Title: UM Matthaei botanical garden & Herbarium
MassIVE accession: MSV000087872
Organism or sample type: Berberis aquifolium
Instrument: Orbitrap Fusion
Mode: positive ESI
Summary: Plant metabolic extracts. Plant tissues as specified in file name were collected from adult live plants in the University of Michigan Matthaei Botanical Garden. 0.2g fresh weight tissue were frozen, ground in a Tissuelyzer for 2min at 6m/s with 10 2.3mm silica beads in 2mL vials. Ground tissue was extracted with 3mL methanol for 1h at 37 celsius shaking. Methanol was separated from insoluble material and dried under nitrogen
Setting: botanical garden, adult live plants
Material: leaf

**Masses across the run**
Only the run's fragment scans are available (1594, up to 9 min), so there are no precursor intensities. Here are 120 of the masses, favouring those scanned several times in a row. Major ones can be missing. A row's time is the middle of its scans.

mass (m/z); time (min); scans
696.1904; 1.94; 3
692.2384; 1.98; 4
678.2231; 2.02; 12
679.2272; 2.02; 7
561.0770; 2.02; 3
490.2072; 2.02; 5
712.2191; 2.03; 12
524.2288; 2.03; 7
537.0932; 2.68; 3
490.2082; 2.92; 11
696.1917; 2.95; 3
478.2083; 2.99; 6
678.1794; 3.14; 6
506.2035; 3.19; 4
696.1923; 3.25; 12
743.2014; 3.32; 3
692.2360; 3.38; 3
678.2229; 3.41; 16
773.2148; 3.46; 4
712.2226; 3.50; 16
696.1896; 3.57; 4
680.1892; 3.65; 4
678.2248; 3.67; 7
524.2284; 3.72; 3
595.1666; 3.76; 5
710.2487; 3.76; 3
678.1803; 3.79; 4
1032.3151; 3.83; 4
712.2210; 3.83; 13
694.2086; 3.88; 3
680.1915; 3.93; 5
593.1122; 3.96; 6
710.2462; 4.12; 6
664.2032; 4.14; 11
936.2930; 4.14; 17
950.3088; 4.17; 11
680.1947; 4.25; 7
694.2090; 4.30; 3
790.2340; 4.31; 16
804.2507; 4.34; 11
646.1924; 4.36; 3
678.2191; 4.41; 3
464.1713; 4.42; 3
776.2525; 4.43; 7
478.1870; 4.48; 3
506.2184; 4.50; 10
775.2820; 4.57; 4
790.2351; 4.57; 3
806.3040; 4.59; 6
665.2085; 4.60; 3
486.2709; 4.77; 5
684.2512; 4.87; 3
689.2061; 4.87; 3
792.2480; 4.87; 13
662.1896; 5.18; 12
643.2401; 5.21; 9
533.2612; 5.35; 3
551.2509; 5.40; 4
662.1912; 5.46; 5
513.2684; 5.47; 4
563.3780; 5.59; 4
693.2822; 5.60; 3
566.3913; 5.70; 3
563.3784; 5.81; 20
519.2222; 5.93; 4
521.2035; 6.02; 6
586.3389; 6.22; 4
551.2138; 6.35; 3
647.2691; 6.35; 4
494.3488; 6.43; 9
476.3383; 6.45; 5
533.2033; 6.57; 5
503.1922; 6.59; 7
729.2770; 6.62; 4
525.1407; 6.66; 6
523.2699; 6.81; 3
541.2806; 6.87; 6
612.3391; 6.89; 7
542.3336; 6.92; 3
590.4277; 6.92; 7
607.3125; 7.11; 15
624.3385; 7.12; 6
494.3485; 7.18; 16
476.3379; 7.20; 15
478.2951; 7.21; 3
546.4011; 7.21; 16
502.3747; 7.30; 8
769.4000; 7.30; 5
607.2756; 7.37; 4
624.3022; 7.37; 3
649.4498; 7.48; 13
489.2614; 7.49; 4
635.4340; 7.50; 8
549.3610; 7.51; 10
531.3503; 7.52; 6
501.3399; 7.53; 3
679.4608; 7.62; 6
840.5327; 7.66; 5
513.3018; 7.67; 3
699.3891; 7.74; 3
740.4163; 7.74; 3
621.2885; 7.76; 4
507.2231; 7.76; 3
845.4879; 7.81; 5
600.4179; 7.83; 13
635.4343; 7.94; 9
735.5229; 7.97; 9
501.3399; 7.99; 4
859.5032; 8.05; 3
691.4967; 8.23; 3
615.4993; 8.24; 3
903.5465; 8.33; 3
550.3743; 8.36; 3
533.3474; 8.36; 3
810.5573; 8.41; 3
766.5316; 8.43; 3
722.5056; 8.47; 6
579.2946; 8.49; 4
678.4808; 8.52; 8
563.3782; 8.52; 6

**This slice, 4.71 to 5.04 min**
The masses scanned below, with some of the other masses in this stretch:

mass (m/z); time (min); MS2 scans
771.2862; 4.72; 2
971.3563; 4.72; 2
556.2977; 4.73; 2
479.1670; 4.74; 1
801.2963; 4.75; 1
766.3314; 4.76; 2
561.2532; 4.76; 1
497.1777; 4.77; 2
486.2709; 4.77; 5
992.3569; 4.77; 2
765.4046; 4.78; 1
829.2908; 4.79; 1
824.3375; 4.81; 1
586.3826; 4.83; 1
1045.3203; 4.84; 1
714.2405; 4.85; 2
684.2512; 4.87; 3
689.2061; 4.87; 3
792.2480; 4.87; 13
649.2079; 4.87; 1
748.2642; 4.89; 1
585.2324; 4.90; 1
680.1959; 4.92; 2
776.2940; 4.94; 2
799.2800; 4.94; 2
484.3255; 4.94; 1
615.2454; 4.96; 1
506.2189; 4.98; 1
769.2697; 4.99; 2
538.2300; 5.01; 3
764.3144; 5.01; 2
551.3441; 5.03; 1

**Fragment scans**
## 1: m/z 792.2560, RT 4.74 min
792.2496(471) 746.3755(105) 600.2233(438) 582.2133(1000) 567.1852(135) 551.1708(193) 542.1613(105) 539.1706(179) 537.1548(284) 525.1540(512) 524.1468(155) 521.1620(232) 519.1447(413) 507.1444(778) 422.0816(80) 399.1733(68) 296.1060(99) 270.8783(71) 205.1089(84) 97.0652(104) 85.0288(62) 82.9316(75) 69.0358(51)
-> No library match. No formula scored well. By mass alone: 97.0652 C6H9O+, 85.0288 C4H5O2+.

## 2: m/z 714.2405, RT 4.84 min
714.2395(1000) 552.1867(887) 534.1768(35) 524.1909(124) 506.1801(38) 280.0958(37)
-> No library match. Ranked ion formulas (unconfirmed): C35H40NO15+ 0.31. Losses from the precursor: C6H10O5 to 552.1867.

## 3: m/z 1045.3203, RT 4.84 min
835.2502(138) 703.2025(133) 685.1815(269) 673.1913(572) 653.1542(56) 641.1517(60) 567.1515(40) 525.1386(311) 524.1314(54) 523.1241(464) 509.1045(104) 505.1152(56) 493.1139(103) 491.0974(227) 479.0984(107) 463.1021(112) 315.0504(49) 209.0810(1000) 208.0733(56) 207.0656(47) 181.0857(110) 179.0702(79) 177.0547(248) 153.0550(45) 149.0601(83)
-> Tentative composition C49H57O25+. Another ion of the same compound would help confirm this.
Peak formulas, by exact mass:
  m/z 149.0601 C9H9O2+
  m/z 153.0550 C8H9O3+
  m/z 177.0547 C10H9O3+
  m/z 179.0702 C10H11O3+
  m/z 181.0857 C10H13O3+
  m/z 207.0656 C11H11O4+
  m/z 209.0810 C11H13O4+
  m/z 315.0504 C16H11O7+
  m/z 463.1021 C25H19O9+
  m/z 479.0984 C25H19O10+
  m/z 491.0974 C26H19O10+
  m/z 493.1139 C26H21O10+
  m/z 505.1152 C27H21O10+
  m/z 509.1045 C33H17O6+
  m/z 641.1517 C31H29O15+
  m/z 673.1913 C36H33O13+
  m/z 685.1815 C26H37O21+
  m/z 703.2025 C37H35O14+

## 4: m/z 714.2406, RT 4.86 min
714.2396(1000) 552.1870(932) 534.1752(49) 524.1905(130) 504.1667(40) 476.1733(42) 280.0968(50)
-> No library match. Ranked ion formulas (unconfirmed): C35H40NO15+ 0.33. Losses from the precursor: C6H10O5 to 552.1870.

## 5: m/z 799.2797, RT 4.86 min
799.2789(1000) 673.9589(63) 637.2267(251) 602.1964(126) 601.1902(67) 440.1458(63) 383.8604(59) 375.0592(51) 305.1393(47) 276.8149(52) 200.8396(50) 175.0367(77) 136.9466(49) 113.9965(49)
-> Ion C38H48NaO17+, likely [M+Na]+ of C38H48O17; structure open. Likely class: Lignan glycosides. A better scan would help confirm this.
Peak formulas, by exact mass:
  m/z 175.0367 C8H8NaO3+
  m/z 305.1393 C17H21O5+
  m/z 602.1964 C28H35NaO13+•
  m/z 637.2267 C32H38NaO12+
  m/z 799.2789 C38H48NaO17+ precursor

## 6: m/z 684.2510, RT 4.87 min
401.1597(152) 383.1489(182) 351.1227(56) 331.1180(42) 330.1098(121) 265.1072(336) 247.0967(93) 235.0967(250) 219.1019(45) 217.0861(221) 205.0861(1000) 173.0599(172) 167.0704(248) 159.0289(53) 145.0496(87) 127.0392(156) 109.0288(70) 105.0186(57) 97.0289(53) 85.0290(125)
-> Ion C31H42NO16+, likely [M+NH4]+ of C31H38O16; structure open. Likely class: Lignan glycosides.
Peak formulas, by exact mass:
  m/z 85.0290 C4H5O2+
  m/z 97.0289 C5H5O2+
  m/z 105.0186 C3H5O4+
  m/z 109.0288 C6H5O2+
  m/z 127.0392 C6H7O3+
  m/z 145.0496 C6H9O4+
  m/z 159.0289 C6H7O5+
  m/z 167.0704 C9H11O3+
  m/z 173.0599 C11H9O2+
  m/z 205.0861 C12H13O3+
  m/z 217.0861 C13H13O3+
  m/z 219.1019 C13H15O3+
  m/z 235.0967 C13H15O4+
  m/z 247.0967 C14H15O4+
  m/z 265.1072 C14H17O5+
  m/z 330.1098 C18H18O6+•
  m/z 331.1180 C18H19O6+
  m/z 351.1227 C21H19O5+
  m/z 383.1489 C22H23O6+
  m/z 401.1597 C22H25O7+
Possible structures for C31H38O16 [M+NH4]+ (probability):
  COc1cc(C2OCC3C(c4cc(OC)c(OC5OC(COC(=O)CC(=O)O)C(O)C(O)C5O)c(OC)c4)OCC23)cc(OC)c1O (in silico), p=0.22
  not listed, p=0.78

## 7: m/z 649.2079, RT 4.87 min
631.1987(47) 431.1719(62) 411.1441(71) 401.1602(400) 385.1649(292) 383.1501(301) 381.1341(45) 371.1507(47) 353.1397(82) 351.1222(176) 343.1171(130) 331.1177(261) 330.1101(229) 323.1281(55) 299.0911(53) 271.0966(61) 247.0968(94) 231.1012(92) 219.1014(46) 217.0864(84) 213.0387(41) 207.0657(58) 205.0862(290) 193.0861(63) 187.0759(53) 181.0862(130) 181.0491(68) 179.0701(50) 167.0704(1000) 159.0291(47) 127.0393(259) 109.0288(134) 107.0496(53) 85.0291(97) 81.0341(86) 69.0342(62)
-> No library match. Ranked ion formulas (unconfirmed): C38H33O10+ 0.67. The first would be C38H32O10 as [M+H]+. If C38H33O10+: fragments: 631.1987 C38H31O9+, 411.1441 C23H23O7+, 401.1602 C22H25O7+, 385.1649 C22H25O6+, 383.1501 C22H23O6+, 381.1341 C22H21O6+, 371.1507 C21H23O6+, 353.1397 C21H21O5+, 351.1222 C21H19O5+, 343.1171 C19H19O6+, 331.1177 C18H19O6+, 323.1281 C20H19O4+, 299.0911 C17H15O5+, 271.0966 C16H15O4+, 247.0968 C14H15O4+, 231.1012 C14H15O3+, 219.1014 C13H15O3+, 217.0864 C13H13O3+, 213.0387 C9H9O6+, 207.0657 C11H11O4+, 205.0862 C12H13O3+, 193.0861 C11H13O3+, 187.0759 C12H11O2+, 181.0862 C10H13O3+, 181.0491 C9H9O4+, 179.0701 C10H11O3+, 167.0704 C9H11O3+, 159.0291 C6H7O5+, 127.0393 C6H7O3+, 109.0288 C6H5O2+, 107.0496 C7H7O+, 85.0291 C4H5O2+, 81.0341 C5H5O+, 69.0342 C4H5O+.

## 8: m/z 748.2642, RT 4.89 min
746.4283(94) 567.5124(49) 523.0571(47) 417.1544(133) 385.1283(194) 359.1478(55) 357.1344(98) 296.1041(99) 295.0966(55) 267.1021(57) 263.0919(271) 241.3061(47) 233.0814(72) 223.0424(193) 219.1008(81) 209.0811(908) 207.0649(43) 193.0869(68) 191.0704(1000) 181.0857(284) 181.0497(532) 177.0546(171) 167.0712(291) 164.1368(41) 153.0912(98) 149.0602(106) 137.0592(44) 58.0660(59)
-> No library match. Ranked ion formulas (unconfirmed): C32H46NO19+ 0.63. If C32H46NO19+: assigned ions: 523.0571 C18H19O18+, 417.1544 C22H25O8+, 385.1283 C21H21O7+, 359.1478 C20H23O6+, 357.1344 C20H21O6+, 295.0966 C18H15O4+, 267.1021 C17H15O3+, 263.0919 C14H15O5+, 233.0814 C13H13O4+, 219.1008 C13H15O3+, 209.0811 C11H13O4+, 207.0649 C11H11O4+, 193.0869 C11H13O3+, 191.0704 C11H11O3+, 181.0857 C10H13O3+, 181.0497 C9H9O4+, 177.0546 C10H9O3+, 167.0712 C9H11O3+, 153.0912 C9H13O2+, 149.0602 C9H9O2+, 137.0592 C8H9O2+.

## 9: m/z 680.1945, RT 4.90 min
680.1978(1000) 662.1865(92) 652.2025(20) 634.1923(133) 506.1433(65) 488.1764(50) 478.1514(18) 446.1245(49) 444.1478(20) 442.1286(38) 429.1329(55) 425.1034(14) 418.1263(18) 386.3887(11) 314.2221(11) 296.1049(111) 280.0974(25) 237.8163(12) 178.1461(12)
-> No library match. Ranked ion formulas (unconfirmed): C29H34N3O16+ 0.10. Losses from the precursor: H2O to 662.1865, CO to 652.2025, CH2O2 to 634.1923.

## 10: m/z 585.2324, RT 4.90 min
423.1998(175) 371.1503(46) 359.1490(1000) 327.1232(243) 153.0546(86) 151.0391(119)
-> Ion C31H37O11+, likely [M+H]+ of C31H36O11; structure open.
Peak formulas, by exact mass:
  m/z 151.0391 C8H7O3+
  m/z 153.0546 C8H9O3+
  m/z 327.1232 C19H19O5+
  m/z 359.1490 C20H23O6+
  m/z 371.1503 C21H23O6+
  m/z 423.1998 C22H31O8+

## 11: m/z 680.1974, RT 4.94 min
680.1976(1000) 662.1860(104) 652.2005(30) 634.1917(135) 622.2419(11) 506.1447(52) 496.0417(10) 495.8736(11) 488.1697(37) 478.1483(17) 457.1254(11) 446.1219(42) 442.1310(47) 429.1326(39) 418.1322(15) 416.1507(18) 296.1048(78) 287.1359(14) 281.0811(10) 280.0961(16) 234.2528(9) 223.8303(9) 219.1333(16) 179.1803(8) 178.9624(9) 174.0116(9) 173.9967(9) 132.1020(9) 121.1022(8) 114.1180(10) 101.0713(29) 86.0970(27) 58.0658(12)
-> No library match. No formula scored well. Losses from the precursor: H2O to 662.1860, CH2O2 to 634.1917. By mass alone: 101.0713 C4H9N2O+, 86.0970 C5H12N+, 58.0658 C3H8N+. Commonly read as 86.0970 (leucine or isoleucine immonium), though other structures fit.

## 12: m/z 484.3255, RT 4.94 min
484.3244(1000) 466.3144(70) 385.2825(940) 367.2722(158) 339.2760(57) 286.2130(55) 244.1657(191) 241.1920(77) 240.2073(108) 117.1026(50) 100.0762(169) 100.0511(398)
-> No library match. Ranked ion formulas (unconfirmed): C22H42N7O5+ 0.19. By mass alone: 117.1026 C5H13N2O+, 100.0762 C5H10NO+.

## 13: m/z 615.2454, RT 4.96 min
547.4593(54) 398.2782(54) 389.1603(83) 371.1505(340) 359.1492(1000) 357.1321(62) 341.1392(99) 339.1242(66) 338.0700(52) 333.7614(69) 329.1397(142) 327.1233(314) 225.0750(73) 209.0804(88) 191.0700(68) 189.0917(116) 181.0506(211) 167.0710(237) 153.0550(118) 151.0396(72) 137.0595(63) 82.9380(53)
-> Ion C32H39O12+, likely [M+H]+ of C32H38O12; structure open.
Peak formulas, by exact mass:
  m/z 137.0595 C8H9O2+
  m/z 151.0396 C8H7O3+
  m/z 153.0550 C8H9O3+
  m/z 167.0710 C9H11O3+
  m/z 181.0506 C9H9O4+
  m/z 189.0917 C12H13O2+
  m/z 191.0700 C11H11O3+
  m/z 209.0804 C11H13O4+
  m/z 225.0750 C11H13O5+
  m/z 327.1233 C19H19O5+
  m/z 329.1397 C19H21O5+
  m/z 339.1242 C20H19O5+
  m/z 341.1392 C20H21O5+
  m/z 357.1321 C20H21O6+
  m/z 359.1492 C20H23O6+
  m/z 371.1505 C21H23O6+
  m/z 389.1603 C21H25O7+
Possible structures for C32H38O12 [M+H]+ (probability):
  COc1cc(C(=O)C(CO)Oc2c(OC)cc(C3Oc4c(OC)cc(CCCO)cc4C3CO)cc2OC)cc(OC)c1O (in silico), p=0.11
  not listed, p=0.89

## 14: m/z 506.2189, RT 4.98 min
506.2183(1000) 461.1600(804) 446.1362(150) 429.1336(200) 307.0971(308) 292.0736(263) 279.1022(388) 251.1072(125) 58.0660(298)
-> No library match. Ranked ion formulas (unconfirmed): C29H32NO7+ 0.26. Losses from the precursor: C2H7N to 461.1600. By mass alone: 58.0660 C3H8N+.

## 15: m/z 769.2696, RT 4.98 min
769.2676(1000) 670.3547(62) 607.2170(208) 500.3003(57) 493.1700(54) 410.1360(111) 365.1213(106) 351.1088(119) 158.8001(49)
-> [M+Na]+ of C37H46O16; a weak lead is COc1cc(C2OC(c3cc(OC)c(OC(CO)C(O)c4ccc(OC5OC(CO)C(O)C(O)C5O)c(OC)c4)c(OC)c3)C3COCC23)ccc1O or something close to it.
Peak formulas, by exact mass:
  m/z 351.1088 C17H19O8+
  m/z 365.1213 C16H22NaO8+
  m/z 607.2170 C31H36NaO11+
  m/z 769.2676 C37H46NaO16+ precursor

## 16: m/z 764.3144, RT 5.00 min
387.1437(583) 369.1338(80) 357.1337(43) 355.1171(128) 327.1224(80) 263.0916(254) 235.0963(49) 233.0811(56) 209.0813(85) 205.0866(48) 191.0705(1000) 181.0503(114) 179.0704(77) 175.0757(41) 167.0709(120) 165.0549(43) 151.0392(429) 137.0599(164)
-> Comes out with scan 15, and the two masses fit one molecule, C37H46O16, as [M+Na]+ there and [M+NH4]+ here. [M+NH4]+ of C37H46O16; a weak lead is COc1cc(C2OC(c3cc(OC)c(OC(CO)C(O)c4ccc(OC5OC(CO)C(O)C(O)C5O)c(OC)c4)c(OC)c3)C3COCC23)ccc1O or something close to it. Likely class: Lignan glycosides.
Peak formulas, by exact mass:
  m/z 137.0599 C8H9O2+
  m/z 151.0392 C8H7O3+
  m/z 165.0549 C9H9O3+
  m/z 167.0709 C9H11O3+
  m/z 175.0757 C11H11O2+
  m/z 179.0704 C10H11O3+
  m/z 181.0503 C9H9O4+
  m/z 191.0705 C11H11O3+
  m/z 205.0866 C12H13O3+
  m/z 209.0813 C11H13O4+
  m/z 233.0811 C13H13O4+
  m/z 235.0963 C13H15O4+
  m/z 263.0916 C14H15O5+
  m/z 327.1224 C19H19O5+
  m/z 355.1171 C20H19O6+
  m/z 357.1337 C20H21O6+
  m/z 369.1338 C21H21O6+
  m/z 387.1437 C21H23O7+

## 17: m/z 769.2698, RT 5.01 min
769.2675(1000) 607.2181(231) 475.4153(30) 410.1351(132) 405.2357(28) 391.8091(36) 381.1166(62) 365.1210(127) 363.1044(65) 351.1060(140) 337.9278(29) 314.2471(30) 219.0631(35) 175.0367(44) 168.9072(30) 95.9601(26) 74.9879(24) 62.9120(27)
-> Ion C37H46NaO16+, likely [M+Na]+ of C37H46O16; structure open.
Peak formulas, by exact mass:
  m/z 175.0367 C8H8NaO3+
  m/z 219.0631 C10H12NaO4+
  m/z 351.1060 C15H20NaO8+
  m/z 363.1044 C16H20NaO8+
  m/z 365.1210 C16H22NaO8+
  m/z 381.1166 C16H22NaO9+
  m/z 769.2675 C37H46NaO16+ precursor
Possible structures for C37H46O16 [M+Na]+ (probability):
  COc1cc(C2OCC3C(c4cc(OC)c(OC(CO)C(O)c5ccc(OC6OC(CO)C(O)C(O)C6O)c(OC)c5)c(OC)c4)OCC23)ccc1O (in silico), p=0.14
  COc1cc(C2OC(c3cc(OC)c(OC(CO)C(O)c4ccc(OC5OC(CO)C(O)C(O)C5O)c(OC)c4)c(OC)c3)C3COCC23)ccc1O, p=0.04
  not listed, p=0.82

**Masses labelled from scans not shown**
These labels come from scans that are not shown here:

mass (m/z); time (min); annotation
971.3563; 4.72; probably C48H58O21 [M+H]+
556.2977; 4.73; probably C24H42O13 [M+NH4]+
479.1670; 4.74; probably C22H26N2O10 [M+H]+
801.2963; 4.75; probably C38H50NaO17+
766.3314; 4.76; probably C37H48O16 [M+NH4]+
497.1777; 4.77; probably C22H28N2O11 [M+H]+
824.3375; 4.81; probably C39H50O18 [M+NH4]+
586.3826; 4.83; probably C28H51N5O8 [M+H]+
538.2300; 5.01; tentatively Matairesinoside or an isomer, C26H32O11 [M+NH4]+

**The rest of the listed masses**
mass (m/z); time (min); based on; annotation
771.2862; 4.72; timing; probably [M+Na]+ of the molecule that gives 766.3314 (C37H48O16)
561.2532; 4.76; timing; probably [M+Na]+ of the molecule that gives 556.2977 (C24H42O13)
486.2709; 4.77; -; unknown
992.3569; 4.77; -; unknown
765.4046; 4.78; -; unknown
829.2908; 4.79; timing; probably [M+Na]+ of the molecule that gives 824.3375 (C39H50O18)
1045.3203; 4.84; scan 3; tentatively C49H57O25+
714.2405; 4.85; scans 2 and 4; unknown
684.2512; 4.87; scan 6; probably C31H38O16 [M+NH4]+
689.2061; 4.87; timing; probably [M+Na]+ of the molecule that gives 684.2512 (C31H38O16)
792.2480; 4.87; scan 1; unknown
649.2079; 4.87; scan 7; unknown
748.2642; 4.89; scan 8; unknown
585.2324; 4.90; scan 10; probably C31H36O11 [M+H]+
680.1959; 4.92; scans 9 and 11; unknown
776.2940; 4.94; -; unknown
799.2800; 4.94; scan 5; probably C38H48O17 [M+Na]+
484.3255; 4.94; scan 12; unknown
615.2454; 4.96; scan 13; probably C32H38O12 [M+H]+
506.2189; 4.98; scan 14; unknown
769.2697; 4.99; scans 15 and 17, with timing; probably [M+Na]+ of the molecule that gives 764.3144 (C37H46O16)
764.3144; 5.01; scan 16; tentatively COc1cc(C2OC(c3cc(OC)c(OC(CO)C(O)c4ccc(OC5OC(CO)C(O)C(O)C5O)c(OC)c4)c(OC)c3)C3COCC23)ccc1O or an isomer, C37H46O16 [M+NH4]+
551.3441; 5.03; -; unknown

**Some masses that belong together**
- At 4.73 min, 2 masses probably come from one molecule, C24H42O13: 556.2977 [M+NH4]+ and 561.2532 [M+Na]+.
- At 4.76 min, 2 masses probably come from one molecule, C37H48O16: 766.3314 [M+NH4]+ and 771.2862 [M+Na]+.
- At 4.81 min, 2 masses probably come from one molecule, C39H50O18: 824.3375 [M+NH4]+ and 829.2908 [M+Na]+.
- At 4.87 min, 2 masses probably come from one molecule, C31H38O16: 684.2512 [M+NH4]+ and 689.2061 [M+Na]+.
- At 5.01 min, 2 masses probably come from one molecule, tentatively COc1cc(C2OC(c3cc(OC)c(OC(CO)C(O)c4ccc(OC5OC(CO)C(O)C(O)C5O)c(OC)c4)c(OC)c3)C3COCC23)ccc1O or an isomer (C37H46O16): 764.3144 [M+NH4]+ and 769.2697 [M+Na]+.